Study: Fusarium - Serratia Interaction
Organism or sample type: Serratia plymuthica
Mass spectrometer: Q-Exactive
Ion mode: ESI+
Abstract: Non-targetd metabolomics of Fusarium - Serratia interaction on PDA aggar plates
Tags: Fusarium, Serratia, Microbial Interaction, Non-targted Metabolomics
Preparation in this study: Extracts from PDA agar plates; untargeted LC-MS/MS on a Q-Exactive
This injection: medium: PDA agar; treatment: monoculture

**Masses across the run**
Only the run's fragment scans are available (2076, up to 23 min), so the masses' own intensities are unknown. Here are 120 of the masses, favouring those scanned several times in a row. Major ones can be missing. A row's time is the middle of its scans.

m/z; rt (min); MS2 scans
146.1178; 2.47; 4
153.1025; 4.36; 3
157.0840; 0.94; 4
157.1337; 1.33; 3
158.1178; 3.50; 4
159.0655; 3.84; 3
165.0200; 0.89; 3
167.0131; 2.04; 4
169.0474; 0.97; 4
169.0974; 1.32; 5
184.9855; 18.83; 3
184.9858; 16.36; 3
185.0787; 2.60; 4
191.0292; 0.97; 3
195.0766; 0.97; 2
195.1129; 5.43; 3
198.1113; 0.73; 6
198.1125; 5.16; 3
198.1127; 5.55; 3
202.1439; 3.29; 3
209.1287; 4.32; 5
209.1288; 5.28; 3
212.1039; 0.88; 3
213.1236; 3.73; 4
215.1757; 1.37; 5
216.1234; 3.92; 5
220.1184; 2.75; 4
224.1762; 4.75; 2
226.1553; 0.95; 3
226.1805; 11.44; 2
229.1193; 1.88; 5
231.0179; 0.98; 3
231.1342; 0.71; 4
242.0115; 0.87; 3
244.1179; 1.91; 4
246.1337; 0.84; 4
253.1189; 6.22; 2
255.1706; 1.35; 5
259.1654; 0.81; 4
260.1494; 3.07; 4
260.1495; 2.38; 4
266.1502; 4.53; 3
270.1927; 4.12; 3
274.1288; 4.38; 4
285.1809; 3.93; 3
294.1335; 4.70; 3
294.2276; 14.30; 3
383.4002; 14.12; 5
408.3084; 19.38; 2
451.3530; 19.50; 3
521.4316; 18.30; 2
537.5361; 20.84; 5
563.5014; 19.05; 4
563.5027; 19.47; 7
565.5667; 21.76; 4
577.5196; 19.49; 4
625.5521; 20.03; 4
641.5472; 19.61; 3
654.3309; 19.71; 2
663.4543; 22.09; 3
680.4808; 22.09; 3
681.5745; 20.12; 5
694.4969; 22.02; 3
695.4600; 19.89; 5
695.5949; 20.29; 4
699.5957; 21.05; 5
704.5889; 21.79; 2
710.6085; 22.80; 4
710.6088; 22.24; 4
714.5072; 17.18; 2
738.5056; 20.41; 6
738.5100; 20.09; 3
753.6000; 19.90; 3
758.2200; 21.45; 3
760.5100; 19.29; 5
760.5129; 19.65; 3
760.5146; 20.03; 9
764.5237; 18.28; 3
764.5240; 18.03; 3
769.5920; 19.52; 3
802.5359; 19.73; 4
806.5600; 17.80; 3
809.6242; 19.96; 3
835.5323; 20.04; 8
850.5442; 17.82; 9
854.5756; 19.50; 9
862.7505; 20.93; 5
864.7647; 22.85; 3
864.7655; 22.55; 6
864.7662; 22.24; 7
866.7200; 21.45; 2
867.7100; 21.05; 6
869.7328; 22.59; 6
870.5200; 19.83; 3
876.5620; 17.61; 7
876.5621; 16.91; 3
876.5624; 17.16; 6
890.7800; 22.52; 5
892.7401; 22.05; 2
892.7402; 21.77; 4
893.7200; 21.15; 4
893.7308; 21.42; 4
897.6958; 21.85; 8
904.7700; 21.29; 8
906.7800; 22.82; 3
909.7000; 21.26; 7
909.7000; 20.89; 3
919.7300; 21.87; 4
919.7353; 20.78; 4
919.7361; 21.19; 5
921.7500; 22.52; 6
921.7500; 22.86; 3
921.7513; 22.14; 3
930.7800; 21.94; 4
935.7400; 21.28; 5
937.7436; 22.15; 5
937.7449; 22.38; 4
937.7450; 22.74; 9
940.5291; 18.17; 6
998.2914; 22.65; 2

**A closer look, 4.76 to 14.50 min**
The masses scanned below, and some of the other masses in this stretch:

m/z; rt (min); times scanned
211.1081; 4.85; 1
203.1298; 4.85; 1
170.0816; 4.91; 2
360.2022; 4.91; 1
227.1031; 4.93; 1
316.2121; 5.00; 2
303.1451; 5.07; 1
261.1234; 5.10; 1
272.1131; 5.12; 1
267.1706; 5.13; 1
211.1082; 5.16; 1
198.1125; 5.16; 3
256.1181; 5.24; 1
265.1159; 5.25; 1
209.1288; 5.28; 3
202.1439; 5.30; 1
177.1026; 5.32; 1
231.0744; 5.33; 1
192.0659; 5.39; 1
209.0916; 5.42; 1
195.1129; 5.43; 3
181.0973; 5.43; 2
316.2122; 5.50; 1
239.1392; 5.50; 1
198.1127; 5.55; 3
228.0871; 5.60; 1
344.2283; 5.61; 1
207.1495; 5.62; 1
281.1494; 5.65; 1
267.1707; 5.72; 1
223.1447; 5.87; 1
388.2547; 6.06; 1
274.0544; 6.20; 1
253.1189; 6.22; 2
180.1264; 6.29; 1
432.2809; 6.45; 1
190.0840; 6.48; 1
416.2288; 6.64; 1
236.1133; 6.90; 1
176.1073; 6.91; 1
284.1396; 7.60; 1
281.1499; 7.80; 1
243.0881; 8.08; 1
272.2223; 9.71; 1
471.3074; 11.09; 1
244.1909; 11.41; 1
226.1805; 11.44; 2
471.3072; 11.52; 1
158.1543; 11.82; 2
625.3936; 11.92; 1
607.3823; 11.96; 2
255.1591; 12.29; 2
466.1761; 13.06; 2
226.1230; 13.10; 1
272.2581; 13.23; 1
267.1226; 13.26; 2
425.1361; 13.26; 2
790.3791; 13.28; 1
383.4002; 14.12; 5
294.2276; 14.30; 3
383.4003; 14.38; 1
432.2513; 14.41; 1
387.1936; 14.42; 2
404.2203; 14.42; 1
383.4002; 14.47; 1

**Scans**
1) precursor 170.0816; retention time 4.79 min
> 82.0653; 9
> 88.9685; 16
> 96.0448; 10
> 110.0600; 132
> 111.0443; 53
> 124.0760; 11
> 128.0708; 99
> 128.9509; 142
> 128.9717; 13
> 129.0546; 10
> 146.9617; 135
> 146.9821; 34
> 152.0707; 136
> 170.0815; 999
The ion is C8H12NO3+.
Fragment ions:
- 82.0653: C5H8N+ (loss of C3H4O3)
- 96.0448: C5H6NO+ (loss of C3H6O2)
- 110.0600: C6H8NO+ (loss of C2H4O2)
- 111.0443: C6H7O2+ (loss of C2H5NO)
- 124.0760: C7H10NO+ (loss of CH2O2)
- 128.0708: C6H10NO2+ (loss of C2H2O)
- 129.0546: C6H9O3+ (loss of C2H3N)
- 152.0707: C8H10NO2+ (loss of H2O)
- 170.0815: precursor

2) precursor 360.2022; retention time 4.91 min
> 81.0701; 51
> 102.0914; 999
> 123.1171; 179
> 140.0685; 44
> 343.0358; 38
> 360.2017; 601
C17H30NO7+; most likely C17H29NO7 as [M+H]+. No structure assigned.
Fragment ions:
- 81.0701: C6H9+
- 102.0914: C5H12NO+
- 123.1171: C9H15+
- 360.2017: precursor
Ranked candidates for C17H29NO7 [M+H]+:
- CC1(C)CC(OC(=O)CC(CC(=O)O)C(=O)O)CC(C)(C)N1CCO (in silico): 0.13
- none of these: 0.87

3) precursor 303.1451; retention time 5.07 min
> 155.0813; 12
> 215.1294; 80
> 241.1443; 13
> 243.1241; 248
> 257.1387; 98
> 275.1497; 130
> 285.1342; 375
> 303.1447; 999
C15H19N4O3+; most likely C15H18N4O3 as [M+H]+. No structure assigned.
Fragment ions:
- 215.1294: C12H15N4+ (loss of C3H4O3)
- 243.1241: C13H15N4O+ (loss of C2H4O2)
- 257.1387: C14H17N4O+ (loss of CH2O2)
- 275.1497: C14H19N4O2+ (loss of CO)
- 285.1342: C15H17N4O2+ (loss of H2O)
- 303.1447: precursor

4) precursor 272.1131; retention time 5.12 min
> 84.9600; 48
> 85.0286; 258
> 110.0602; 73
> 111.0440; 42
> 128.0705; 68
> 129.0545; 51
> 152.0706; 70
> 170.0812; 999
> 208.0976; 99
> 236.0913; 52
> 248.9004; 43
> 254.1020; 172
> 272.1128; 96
C12H18NO6+; most likely C12H17NO6 as [M+H]+. No structure assigned.
Fragment ions:
- 85.0286: C4H5O2+
- 110.0602: C6H8NO+
- 111.0440: C6H7O2+
- 128.0705: C6H10NO2+
- 129.0545: C6H9O3+
- 152.0706: C8H10NO2+
- 170.0812: C8H12NO3+
- 208.0976: C11H14NO3+ (loss of CH2O2 + H2O)
- 236.0913: C12H14NO4+ (loss of 2 H2O)
- 254.1020: C12H16NO5+ (loss of H2O)
- 272.1128: precursor

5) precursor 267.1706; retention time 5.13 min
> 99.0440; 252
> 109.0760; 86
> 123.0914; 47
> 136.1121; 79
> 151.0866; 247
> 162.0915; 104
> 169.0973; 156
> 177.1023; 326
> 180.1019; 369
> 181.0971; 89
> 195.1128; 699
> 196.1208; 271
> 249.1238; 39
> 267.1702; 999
Best ion formula, uncertain: C14H23N2O3+.
Fragment ions:
- 99.0440: C5H7O2+
- 109.0760: C6H9N2+
- 123.0914: C7H11N2+
- 136.1121: C9H14N+
- 151.0866: C8H11N2O+
- 162.0915: C10H12NO+
- 169.0973: C8H13N2O2+ (loss of C6H10O)
- 177.1023: C10H13N2O+ (loss of C4H10O2)
- 180.1019: C10H14NO2+ (loss of C4H9NO)
- 181.0971: C9H13N2O2+ (loss of C5H10O)
- 195.1128: C10H15N2O2+ (loss of C4H8O)
- 196.1208: C10H16N2O2+•
- 267.1702: precursor

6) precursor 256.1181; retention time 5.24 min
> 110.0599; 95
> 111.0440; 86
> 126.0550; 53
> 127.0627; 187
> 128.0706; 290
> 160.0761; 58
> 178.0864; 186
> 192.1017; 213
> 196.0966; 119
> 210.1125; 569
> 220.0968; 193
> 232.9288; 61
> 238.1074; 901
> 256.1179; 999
C12H18NO5+; most likely C12H17NO5 as [M+H]+. No structure assigned.
Fragment ions:
- 110.0599: C6H8NO+
- 111.0440: C6H7O2+
- 126.0550: C6H8NO2+
- 128.0706: C6H10NO2+
- 160.0761: C10H10NO+
- 178.0864: C10H12NO2+ (loss of C2H6O3)
- 192.1017: C11H14NO2+ (loss of CH2O2 + H2O)
- 196.0966: C10H14NO3+ (loss of C2H4O2)
- 210.1125: C11H16NO3+ (loss of CH2O2)
- 220.0968: C12H14NO3+ (loss of 2 H2O)
- 238.1074: C12H16NO4+ (loss of H2O)
- 256.1179: precursor

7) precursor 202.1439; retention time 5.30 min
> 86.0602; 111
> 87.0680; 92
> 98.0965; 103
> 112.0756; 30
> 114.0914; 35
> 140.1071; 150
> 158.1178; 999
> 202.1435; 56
C10H20NO3+; most likely C10H19NO3 as [M+H]+. No structure assigned.
Fragment ions:
- 86.0602: C4H8NO+
- 98.0965: C6H12N+
- 140.1071: C8H14NO+ (loss of C2H6O2)
- 158.1178: C8H16NO2+ (loss of C2H4O)
- 202.1435: precursor

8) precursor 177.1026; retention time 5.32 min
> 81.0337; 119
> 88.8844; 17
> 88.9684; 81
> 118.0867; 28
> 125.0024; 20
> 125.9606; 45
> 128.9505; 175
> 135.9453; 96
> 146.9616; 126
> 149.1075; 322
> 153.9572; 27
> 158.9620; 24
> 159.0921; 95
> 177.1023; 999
The ion is C10H13N2O+.
Fragment ions:
- 81.0337: C5H5O+ (loss of C5H8N2)
- 149.1075: C9H13N2+ (loss of CO)
- 159.0921: C10H11N2+ (loss of H2O)
- 177.1023: precursor

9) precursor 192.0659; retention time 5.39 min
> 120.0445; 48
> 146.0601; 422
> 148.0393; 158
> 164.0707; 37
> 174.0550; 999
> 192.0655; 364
The ion is C10H10NO3+.
Fragment ions:
- 120.0445: C7H6NO+ (loss of C3H4O2)
- 146.0601: C9H8NO+ (loss of CH2O2)
- 148.0393: C8H6NO2+ (loss of C2H4O)
- 174.0550: C10H8NO2+ (loss of H2O)
- 192.0655: precursor

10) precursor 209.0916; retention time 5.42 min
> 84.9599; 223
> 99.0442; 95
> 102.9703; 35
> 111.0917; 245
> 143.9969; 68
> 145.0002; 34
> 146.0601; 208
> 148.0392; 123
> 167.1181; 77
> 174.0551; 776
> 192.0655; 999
The ion is C10H13N2O3+.
Fragment ions:
- 99.0442: C5H7O2+
- 111.0917: C6H11N2+ (loss of C4H2O3)
- 146.0601: C9H8NO+ (loss of CH5NO2)
- 148.0392: C8H6NO2+ (loss of C2H7NO)
- 174.0551: C10H8NO2+ (loss of H2O + NH3)
- 192.0655: C10H10NO3+ (loss of NH3)

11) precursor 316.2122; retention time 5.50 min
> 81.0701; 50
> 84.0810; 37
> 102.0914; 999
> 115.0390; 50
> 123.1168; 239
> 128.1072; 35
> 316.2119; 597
C16H30NO5+; most likely C16H29NO5 as [M+H]+. No structure assigned. Likely class: Fatty Acyls.
Fragment ions:
- 81.0701: C6H9+
- 102.0914: C5H12NO+
- 115.0390: C5H7O3+
- 123.1168: C9H15+
- 316.2119: precursor
Ranked candidates for C16H29NO5 [M+H]+:
- COC(=O)CCC(=O)OCCN1C(C)(C)CC(O)CC1(C)C: 0.11
- CC1(C)CC(OC(=O)CCCC(=O)O)CC(C)(C)N1CCO (in silico): 0.03
- COC(=O)CCC(=O)OC1CC(C)(C)N(CCO)C(C)(C)C1 (in silico): 0.03
- none of these: 0.83

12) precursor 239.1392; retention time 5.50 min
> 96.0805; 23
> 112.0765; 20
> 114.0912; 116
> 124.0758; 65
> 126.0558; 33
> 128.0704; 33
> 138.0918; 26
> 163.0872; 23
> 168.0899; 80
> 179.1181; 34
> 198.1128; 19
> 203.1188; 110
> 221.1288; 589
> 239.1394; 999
The ion is C12H19N2O3+.
Fragment ions:
- 114.0912: C6H12NO+
- 124.0758: C7H10NO+
- 126.0558: C6H8NO2+
- 128.0704: C6H10NO2+
- 138.0918: C8H12NO+
- 168.0899: C8H12N2O2+•
- 179.1181: C10H15N2O+ (loss of C2H4O2)
- 203.1188: C12H15N2O+ (loss of 2 H2O)
- 221.1288: C12H17N2O2+ (loss of H2O)
- 239.1394: precursor

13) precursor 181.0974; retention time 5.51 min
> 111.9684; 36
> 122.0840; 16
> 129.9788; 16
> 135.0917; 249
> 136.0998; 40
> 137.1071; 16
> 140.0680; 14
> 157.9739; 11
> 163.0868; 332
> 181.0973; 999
The ion is C9H13N2O2+.
Fragment ions:
- 135.0917: C8H11N2+ (loss of CH2O2)
- 136.0998: C8H12N2+•
- 137.1071: C8H13N2+ (loss of CO2)
- 163.0868: C9H11N2O+ (loss of H2O)
- 181.0973: precursor

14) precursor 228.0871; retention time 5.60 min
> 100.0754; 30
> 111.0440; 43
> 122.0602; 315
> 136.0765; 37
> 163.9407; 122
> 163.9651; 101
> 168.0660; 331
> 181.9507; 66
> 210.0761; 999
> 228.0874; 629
C10H14NO5+; most likely C10H13NO5 as [M+H]+. No structure assigned.
Fragment ions:
- 111.0440: C6H7O2+
- 122.0602: C7H8NO+
- 168.0660: C8H10NO3+ (loss of C2H4O2)
- 210.0761: C10H12NO4+ (loss of H2O)
- 228.0874: precursor

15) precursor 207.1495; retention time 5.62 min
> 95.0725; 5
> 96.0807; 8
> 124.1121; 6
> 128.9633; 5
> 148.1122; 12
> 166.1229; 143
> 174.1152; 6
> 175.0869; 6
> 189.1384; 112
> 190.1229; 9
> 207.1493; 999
The ion is C12H19N2O+.
Fragment ions:
- 96.0807: C6H10N+
- 148.1122: C10H14N+ (loss of C2H5NO)
- 166.1229: C10H16NO+ (loss of C2H3N)
- 189.1384: C12H17N2+ (loss of H2O)
- 190.1229: C12H16NO+ (loss of NH3)
- 207.1493: precursor

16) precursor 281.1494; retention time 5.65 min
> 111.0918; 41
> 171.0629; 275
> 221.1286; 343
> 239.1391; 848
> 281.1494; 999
Best ion formula, uncertain: C14H21N2O4+. A better scan would help confirm this.
Fragment ions:
- 111.0918: C6H11N2+
- 221.1286: C12H17N2O2+ (loss of C2H4O2)
- 239.1391: C12H19N2O3+ (loss of C2H2O)
- 281.1494: precursor

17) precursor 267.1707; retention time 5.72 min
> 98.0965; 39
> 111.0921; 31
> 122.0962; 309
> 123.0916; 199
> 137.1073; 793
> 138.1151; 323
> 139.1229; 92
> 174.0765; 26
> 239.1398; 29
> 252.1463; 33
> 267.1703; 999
Best ion formula, uncertain: C14H23N2O3+.
Fragment ions:
- 98.0965: C6H12N+
- 122.0962: C8H12N+
- 123.0916: C7H11N2+
- 137.1073: C8H13N2+
- 139.1229: C8H15N2+
- 267.1703: precursor

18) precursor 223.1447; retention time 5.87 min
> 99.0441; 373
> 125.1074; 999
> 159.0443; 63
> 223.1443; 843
Best ion formula, uncertain: C12H19N2O2+.
Fragment ions:
- 99.0441: C5H7O2+
- 125.1074: C7H13N2+ (loss of C5H6O2)
- 223.1443: precursor

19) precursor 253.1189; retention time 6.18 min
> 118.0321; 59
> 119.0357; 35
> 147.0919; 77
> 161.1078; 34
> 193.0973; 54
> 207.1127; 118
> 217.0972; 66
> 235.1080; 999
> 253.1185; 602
C12H17N2O4+; most likely C12H16N2O4 as [M+H]+. No structure assigned.
Fragment ions:
- 147.0919: C9H11N2+
- 193.0973: C10H13N2O2+ (loss of C2H4O2)
- 207.1127: C11H15N2O2+ (loss of CH2O2)
- 217.0972: C12H13N2O2+ (loss of 2 H2O)
- 235.1080: C12H15N2O3+ (loss of H2O)
- 253.1185: precursor
Ranked candidates for C12H16N2O4 [M+H]+:
- 3-ethyl-2,5-pyrazinedipropanoic acid, CCc1nc(CCC(=O)O)cnc1CCC(=O)O: 0.19
- Cc1nc(CCC(=O)O)c(C)nc1CCC(=O)O: 0.13
- OCC1Cc2nc3c(nc2CO1)C(CO)OCC3: 0.05
- none of these: 0.63

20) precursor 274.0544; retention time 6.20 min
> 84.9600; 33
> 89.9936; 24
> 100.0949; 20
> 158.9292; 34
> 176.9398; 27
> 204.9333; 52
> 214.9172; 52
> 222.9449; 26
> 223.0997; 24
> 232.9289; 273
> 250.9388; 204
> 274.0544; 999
Reads as inorganic or metal-containing ion.

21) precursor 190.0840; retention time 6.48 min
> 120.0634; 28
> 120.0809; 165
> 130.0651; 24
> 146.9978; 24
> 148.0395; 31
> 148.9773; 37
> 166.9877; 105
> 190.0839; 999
Fragments with one fitting formula: 120.0809 C8H10N+. No confident formula. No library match.

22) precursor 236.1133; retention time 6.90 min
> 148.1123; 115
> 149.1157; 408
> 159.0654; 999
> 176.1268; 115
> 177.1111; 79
Tentatively triacetin, CC(=O)OCC(COC(C)=O)OC(C)=O (C9H14O6, [M+NH4]+).
Fragment ions:
- 159.0654: C7H11O4+ (loss of C2H7NO2)
Ranked candidates for C9H14O6 [M+NH4]+:
- triacetin, CC(=O)OCC(COC(C)=O)OC(C)=O: 0.56
- none of these: 0.44

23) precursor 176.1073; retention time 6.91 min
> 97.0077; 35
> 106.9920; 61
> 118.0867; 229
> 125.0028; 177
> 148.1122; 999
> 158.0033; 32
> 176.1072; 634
The ion is C11H14NO+.
Fragment ions:
- 148.1122: C10H14N+ (loss of CO)
- 176.1072: precursor

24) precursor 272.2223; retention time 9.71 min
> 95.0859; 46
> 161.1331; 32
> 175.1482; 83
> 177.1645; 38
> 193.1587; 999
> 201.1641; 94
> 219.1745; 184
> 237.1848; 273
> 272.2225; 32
C15H30NO3+; most likely C15H26O3 as [M+NH4]+. No structure assigned.
Fragment ions:
- 95.0859: C7H11+
- 175.1482: C13H19+
- 193.1587: C13H21O+
- 201.1641: C15H21+
- 219.1745: C15H23O+ (loss of 2 H2O + NH3)
- 237.1848: C15H25O2+ (loss of H2O + NH3)
- 272.2225: precursor

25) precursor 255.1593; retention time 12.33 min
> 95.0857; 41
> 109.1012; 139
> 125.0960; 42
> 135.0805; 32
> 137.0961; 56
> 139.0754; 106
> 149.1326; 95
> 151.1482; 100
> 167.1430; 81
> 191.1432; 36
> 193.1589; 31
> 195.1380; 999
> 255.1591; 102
The ion is C14H23O4+.
Fragment ions:
- 95.0857: C7H11+
- 109.1012: C8H13+
- 125.0960: C8H13O+
- 137.0961: C9H13O+
- 139.0754: C8H11O2+
- 149.1326: C11H17+
- 151.1482: C11H19+
- 167.1430: C11H19O+ (loss of C3H4O3)
- 195.1380: C12H19O2+ (loss of C2H4O2)
- 255.1591: precursor

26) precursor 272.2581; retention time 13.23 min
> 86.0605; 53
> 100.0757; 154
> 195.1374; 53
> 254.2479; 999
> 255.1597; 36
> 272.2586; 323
C16H34NO2+; most likely C16H33NO2 as [M+H]+. No structure assigned.
Fragment ions:
- 86.0605: C4H8NO+
- 100.0757: C5H10NO+
- 254.2479: C16H32NO+ (loss of H2O)
- 272.2586: precursor
Ranked candidates for C16H33NO2 [M+H]+:
- CCCCCCCCCCCCN1CCOC(O)C1 (in silico): 0.11
- none of these: 0.89

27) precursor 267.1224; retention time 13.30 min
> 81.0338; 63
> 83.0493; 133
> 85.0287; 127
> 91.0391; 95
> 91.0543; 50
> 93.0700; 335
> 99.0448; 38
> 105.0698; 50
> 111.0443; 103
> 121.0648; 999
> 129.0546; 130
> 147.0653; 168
The ion is C14H19O5+.
Fragment ions:
- 81.0338: C5H5O+
- 83.0493: C5H7O+
- 85.0287: C4H5O2+
- 91.0391: C3H7O3+
- 91.0543: C7H7+
- 93.0700: C7H9+
- 105.0698: C8H9+
- 111.0443: C6H7O2+
- 121.0648: C8H9O+
- 129.0546: C6H9O3+
- 147.0653: C6H11O4+

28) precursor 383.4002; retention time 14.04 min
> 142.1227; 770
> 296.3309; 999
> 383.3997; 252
C24H51N2O+; most likely C24H50N2O as [M+H]+. No structure assigned.
Fragment ions:
- 142.1227: C8H16NO+
- 296.3309: C20H42N+ (loss of C4H9NO)
- 383.3997: precursor

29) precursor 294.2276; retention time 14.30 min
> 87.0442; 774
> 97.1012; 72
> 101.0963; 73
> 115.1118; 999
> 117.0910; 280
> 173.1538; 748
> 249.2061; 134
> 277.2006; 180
C14H32NO5+; most likely C14H28O5 as [M+NH4]+. No structure assigned.
Fragment ions:
- 87.0442: C4H7O2+
- 97.1012: C7H13+
- 101.0963: C6H13O+
- 115.1118: C7H15O+
- 117.0910: C6H13O2+
- 173.1538: C10H21O2+
- 249.2061: C13H29O4+ (loss of CH3NO)
- 277.2006: C14H29O5+ (loss of NH3)
Ranked candidates for C14H28O5 [M+NH4]+:
- 2-[2-(2-butoxypropoxy)propoxy]propyl formate, CCCCOC(C)COC(C)COC(C)COC=O: 0.09
- CCCCOCC(C)OCC(C)OCC(C)OC=O (in silico): 0.07
- CCCCOCCCOCCCOCCCOC=O (in silico): 0.03
- 2-[2-(2-butan-2-yloxypropoxy)propoxy]propyl formate, CCC(C)OC(C)COC(C)COC(C)COC=O: 0.03
- none of these: 0.78

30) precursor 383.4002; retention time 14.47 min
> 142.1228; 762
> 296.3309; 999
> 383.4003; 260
C24H51N2O+; most likely C24H50N2O as [M+H]+. No structure assigned.
Fragment ions:
- 142.1228: C8H16NO+
- 296.3309: C20H42N+ (loss of C4H9NO)
- 383.4003: precursor

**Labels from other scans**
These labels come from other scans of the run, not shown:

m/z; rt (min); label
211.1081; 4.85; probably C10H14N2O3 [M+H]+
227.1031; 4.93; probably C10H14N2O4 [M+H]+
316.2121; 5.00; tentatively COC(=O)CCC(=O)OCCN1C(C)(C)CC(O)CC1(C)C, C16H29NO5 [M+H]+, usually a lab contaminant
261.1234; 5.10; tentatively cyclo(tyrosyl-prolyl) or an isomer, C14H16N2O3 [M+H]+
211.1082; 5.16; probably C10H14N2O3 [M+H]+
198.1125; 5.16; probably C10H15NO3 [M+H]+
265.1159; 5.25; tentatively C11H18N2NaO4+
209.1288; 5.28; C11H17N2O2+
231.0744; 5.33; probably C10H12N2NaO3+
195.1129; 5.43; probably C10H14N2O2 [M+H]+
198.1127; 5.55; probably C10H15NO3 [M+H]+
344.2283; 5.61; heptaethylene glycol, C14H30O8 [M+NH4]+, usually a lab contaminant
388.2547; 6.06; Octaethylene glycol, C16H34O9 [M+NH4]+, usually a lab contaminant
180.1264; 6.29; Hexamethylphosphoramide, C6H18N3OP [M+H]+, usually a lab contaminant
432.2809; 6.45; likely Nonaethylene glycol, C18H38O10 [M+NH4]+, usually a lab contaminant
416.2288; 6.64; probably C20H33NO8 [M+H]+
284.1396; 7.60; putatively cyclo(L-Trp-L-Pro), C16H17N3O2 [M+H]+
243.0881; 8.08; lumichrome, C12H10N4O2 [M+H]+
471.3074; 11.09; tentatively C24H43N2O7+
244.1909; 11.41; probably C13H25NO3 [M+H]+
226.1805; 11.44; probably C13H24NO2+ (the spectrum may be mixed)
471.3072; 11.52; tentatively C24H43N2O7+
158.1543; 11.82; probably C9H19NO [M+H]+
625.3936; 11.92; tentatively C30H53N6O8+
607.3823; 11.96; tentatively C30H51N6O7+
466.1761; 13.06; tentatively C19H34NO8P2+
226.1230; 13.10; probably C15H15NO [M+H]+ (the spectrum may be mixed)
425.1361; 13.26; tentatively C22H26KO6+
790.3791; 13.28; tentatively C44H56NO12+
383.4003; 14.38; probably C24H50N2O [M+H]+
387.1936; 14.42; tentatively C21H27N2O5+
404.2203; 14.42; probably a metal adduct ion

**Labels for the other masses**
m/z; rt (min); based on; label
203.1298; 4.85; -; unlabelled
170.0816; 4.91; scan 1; C8H12NO3+
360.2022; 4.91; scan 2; probably C17H29NO7 [M+H]+
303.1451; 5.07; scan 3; probably C15H18N4O3 [M+H]+
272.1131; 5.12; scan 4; probably C12H17NO6 [M+H]+
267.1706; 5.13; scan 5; tentatively C14H23N2O3+
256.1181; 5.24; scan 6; probably C12H17NO5 [M+H]+
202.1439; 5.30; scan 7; probably C10H19NO3 [M+H]+
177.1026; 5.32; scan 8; C10H13N2O+
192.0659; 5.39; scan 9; C10H10NO3+
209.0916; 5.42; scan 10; C10H13N2O3+
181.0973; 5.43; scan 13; C9H13N2O2+
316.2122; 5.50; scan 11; probably C16H29NO5 [M+H]+
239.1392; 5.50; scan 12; C12H19N2O3+
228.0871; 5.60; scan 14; probably C10H13NO5 [M+H]+
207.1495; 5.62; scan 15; C12H19N2O+
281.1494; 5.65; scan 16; tentatively C14H21N2O4+
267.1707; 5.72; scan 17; tentatively C14H23N2O3+
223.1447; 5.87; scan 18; tentatively C12H19N2O2+
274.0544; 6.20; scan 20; probably an inorganic or metal-containing ion
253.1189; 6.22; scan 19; probably C12H16N2O4 [M+H]+
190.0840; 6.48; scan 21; unlabelled
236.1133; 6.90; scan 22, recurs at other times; tentatively triacetin, C9H14O6 [M+NH4]+ (perhaps background, or a peak's tail)
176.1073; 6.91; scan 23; C11H14NO+
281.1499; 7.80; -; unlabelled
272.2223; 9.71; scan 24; probably C15H26O3 [M+NH4]+
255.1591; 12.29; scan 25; C14H23O4+
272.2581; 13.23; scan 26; probably C16H33NO2 [M+H]+
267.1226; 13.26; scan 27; C14H19O5+
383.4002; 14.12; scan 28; probably C24H50N2O [M+H]+
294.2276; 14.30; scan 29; probably C14H28O5 [M+NH4]+
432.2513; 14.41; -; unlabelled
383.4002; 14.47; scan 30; probably C24H50N2O [M+H]+